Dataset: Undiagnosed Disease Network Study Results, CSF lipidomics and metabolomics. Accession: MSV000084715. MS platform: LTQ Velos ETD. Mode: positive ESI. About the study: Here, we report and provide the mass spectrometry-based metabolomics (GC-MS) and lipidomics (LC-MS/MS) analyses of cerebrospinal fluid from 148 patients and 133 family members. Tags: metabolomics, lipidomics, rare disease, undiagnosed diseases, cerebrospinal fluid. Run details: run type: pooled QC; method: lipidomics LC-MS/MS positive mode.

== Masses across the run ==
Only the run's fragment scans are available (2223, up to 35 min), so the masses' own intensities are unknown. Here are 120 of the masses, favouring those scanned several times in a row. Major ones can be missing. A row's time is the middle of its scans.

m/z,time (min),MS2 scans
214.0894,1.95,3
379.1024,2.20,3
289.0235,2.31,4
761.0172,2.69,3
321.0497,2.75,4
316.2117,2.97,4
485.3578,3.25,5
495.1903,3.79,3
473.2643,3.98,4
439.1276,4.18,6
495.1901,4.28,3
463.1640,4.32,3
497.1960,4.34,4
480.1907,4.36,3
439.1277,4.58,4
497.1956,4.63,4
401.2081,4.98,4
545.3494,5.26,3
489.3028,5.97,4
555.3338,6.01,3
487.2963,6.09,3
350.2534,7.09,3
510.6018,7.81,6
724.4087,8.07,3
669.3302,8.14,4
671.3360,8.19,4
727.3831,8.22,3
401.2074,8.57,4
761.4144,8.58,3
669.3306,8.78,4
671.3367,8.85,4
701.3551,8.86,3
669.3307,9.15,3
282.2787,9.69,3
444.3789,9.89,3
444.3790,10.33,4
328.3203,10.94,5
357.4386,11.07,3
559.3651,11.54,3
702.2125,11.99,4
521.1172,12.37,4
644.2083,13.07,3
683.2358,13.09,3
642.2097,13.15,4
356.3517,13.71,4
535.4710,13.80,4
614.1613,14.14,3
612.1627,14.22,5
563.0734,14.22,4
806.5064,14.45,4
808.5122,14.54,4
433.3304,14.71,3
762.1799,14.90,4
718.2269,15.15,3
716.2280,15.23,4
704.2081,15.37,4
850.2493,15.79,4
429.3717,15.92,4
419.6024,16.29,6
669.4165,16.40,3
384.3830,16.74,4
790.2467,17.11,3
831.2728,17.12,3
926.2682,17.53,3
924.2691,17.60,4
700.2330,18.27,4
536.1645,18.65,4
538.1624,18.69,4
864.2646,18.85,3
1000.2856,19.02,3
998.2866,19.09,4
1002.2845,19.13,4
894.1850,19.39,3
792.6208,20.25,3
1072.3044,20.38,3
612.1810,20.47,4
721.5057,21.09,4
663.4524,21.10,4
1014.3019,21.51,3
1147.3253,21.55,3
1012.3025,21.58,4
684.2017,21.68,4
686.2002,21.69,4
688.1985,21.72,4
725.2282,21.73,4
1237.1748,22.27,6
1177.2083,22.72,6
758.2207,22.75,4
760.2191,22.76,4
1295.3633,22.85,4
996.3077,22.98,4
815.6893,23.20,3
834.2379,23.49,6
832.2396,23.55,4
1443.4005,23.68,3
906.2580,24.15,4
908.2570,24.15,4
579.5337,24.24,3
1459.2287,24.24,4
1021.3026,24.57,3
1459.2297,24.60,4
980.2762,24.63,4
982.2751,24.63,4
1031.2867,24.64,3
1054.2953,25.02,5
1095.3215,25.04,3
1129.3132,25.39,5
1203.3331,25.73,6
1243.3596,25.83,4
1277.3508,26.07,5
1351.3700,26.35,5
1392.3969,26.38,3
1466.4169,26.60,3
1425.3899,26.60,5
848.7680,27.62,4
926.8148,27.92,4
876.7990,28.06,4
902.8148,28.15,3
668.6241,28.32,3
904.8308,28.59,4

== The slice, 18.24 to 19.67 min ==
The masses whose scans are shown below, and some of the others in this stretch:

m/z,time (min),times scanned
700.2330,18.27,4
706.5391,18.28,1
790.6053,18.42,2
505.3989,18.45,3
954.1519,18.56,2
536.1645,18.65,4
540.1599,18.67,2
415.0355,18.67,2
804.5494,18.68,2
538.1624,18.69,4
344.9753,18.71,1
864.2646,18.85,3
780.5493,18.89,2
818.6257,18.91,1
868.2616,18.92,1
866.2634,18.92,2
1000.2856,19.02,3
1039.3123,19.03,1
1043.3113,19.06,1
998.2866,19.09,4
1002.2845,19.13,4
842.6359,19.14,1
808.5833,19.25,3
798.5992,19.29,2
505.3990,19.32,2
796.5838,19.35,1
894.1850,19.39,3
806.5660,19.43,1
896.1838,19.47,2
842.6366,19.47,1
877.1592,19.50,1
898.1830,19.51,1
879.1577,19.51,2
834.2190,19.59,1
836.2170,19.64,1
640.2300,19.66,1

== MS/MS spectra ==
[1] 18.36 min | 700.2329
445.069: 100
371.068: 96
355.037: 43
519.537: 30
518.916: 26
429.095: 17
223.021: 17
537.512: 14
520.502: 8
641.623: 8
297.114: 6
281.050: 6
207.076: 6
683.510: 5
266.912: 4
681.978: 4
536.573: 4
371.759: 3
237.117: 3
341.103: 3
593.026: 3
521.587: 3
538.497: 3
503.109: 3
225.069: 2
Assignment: Likely siloxane background ion. A better scan would help confirm this.

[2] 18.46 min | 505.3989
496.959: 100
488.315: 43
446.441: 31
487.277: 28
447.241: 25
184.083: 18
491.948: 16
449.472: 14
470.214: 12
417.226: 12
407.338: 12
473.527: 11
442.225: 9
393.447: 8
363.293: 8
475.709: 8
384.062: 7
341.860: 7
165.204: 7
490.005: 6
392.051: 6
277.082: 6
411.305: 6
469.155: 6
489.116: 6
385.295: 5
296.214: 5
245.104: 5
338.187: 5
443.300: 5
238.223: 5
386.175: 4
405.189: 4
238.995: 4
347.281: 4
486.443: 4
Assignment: Tentative composition C30H53N2O4+. A better scan would help confirm this. Some main peaks are unassigned, so the spectrum may be mixed.

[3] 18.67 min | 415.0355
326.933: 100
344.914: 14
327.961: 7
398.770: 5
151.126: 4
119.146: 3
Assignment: Likely inorganic or metal-containing ion. A better scan would help confirm this.

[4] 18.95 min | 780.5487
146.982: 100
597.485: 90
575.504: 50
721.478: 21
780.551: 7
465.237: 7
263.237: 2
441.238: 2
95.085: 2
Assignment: C42H80NNaO8P+; most likely C42H80NO8P as [M+Na]+. No structure assigned. Likely class: Glycerophospholipids.
Assigned peaks: m/z 146.982 C2H5NaO4P+ | m/z 465.237 C23H39NaO6P+ | m/z 575.504 C37H67O4+ | m/z 721.478 C39H71NaO8P+ | m/z 780.551 precursor

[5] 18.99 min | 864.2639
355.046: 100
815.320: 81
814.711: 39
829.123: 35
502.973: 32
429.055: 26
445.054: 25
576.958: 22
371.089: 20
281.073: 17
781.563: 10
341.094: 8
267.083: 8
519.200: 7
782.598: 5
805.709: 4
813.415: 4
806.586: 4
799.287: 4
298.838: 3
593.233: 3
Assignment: Likely siloxane background ion. A better scan would help confirm this.

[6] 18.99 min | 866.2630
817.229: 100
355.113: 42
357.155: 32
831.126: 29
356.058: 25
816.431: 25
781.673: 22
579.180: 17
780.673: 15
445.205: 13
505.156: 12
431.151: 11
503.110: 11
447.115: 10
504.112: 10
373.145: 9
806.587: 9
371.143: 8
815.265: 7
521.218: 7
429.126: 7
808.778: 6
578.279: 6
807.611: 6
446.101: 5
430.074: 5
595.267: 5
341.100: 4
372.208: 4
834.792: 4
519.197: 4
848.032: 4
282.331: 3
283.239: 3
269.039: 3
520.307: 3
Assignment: Likely siloxane background ion. A better scan would help confirm this.

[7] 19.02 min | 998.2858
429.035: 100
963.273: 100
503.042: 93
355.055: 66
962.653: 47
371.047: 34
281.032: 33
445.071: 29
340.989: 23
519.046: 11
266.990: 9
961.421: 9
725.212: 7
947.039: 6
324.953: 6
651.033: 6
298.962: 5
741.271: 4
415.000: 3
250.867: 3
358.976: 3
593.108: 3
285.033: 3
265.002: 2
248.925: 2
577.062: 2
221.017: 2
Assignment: Likely siloxane background ion. A better scan would help confirm this.

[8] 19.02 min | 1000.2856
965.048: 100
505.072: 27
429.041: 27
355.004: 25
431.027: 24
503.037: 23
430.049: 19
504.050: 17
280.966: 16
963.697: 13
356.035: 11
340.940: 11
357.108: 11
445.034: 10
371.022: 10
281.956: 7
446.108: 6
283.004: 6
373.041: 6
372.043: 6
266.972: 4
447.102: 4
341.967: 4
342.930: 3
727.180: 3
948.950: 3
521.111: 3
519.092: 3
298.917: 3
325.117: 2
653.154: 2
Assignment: Likely siloxane background ion. A better scan would help confirm this.

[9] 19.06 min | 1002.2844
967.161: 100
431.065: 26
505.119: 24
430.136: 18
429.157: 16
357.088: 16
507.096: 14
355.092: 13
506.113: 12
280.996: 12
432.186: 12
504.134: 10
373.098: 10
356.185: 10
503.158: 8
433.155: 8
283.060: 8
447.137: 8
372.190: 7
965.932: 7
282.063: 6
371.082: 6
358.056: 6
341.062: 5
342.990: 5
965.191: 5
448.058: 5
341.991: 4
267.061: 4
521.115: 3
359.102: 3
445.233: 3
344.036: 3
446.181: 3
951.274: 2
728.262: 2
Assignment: Likely siloxane background ion. A better scan would help confirm this.

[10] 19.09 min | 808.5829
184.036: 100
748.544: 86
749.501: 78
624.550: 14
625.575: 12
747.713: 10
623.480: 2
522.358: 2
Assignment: Tentative composition C46H83NO8P+. A better scan would help confirm this.

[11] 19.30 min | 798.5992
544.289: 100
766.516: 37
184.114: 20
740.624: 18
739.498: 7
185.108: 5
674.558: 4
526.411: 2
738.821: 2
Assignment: Composition C45H85NO8P+; not identified further. A better scan would help confirm this. Some main peaks are unassigned, so the spectrum may be mixed.

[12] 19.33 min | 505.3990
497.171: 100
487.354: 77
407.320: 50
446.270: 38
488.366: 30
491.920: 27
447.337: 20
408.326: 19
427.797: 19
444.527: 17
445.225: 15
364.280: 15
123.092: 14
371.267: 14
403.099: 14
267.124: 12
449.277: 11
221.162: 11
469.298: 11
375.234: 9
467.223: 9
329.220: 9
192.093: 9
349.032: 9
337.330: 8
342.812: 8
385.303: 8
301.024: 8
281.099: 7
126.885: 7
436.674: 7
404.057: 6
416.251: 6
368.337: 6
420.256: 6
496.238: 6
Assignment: Tentative composition C30H53N2O4+. A better scan would help confirm this.

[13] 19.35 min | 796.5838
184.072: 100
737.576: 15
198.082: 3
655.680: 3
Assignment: Composition C45H83NO8P+; not identified further. Likely class: Glycerophospholipids.

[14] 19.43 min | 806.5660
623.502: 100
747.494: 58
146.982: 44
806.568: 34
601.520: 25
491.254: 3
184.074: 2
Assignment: Probably PC 36:3, C44H82NO8P, as [M+Na]+.
Assigned peaks: m/z 146.982 C2H5NaO4P+ | m/z 601.520 C39H69O4+ | m/z 747.494 C41H73NaO8P+ | m/z 806.568 precursor

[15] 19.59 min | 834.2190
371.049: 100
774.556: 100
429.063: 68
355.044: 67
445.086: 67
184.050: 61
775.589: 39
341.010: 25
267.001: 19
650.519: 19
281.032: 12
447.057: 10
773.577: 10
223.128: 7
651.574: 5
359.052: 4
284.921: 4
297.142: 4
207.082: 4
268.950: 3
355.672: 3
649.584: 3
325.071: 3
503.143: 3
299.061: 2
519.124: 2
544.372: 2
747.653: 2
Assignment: Likely siloxane background ion. A better scan would help confirm this.

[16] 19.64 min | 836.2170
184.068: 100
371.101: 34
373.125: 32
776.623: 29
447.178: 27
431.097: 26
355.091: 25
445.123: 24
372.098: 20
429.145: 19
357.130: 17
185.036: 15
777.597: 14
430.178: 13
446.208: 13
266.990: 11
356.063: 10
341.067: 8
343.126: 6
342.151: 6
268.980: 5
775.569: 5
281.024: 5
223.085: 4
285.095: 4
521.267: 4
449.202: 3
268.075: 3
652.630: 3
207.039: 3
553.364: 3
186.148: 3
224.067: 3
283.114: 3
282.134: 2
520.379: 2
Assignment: Likely siloxane background ion. A better scan would help confirm this.

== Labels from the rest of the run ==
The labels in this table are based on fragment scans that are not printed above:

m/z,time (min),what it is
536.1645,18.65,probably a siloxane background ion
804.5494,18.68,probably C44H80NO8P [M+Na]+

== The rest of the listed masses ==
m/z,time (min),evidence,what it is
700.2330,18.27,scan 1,probably a siloxane background ion
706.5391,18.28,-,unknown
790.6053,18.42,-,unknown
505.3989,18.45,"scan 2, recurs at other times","tentatively C30H53N2O4+ (the spectrum may be mixed) (perhaps background, or a peak's tail)"
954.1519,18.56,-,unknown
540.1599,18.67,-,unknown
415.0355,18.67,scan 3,probably an inorganic or metal-containing ion
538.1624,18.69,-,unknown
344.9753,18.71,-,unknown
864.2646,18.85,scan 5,probably a siloxane background ion
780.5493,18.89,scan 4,probably C42H80NO8P [M+Na]+
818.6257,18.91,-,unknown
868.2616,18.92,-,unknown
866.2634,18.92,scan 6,probably a siloxane background ion
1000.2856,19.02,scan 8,probably a siloxane background ion
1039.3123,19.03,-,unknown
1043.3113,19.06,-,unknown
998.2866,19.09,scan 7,probably a siloxane background ion
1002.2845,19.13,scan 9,probably a siloxane background ion
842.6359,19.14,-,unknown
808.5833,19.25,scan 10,tentatively C46H83NO8P+
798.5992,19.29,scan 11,probably C45H85NO8P+ (the spectrum may be mixed)
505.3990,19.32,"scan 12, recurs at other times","tentatively C30H53N2O4+ (perhaps background, or a peak's tail)"
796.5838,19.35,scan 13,C45H83NO8P+
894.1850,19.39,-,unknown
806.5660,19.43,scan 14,"likely PC 36:3, C44H82NO8P [M+Na]+"
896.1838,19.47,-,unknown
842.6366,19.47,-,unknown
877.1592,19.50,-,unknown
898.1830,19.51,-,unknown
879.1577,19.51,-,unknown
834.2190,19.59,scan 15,probably a siloxane background ion
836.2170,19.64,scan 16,probably a siloxane background ion
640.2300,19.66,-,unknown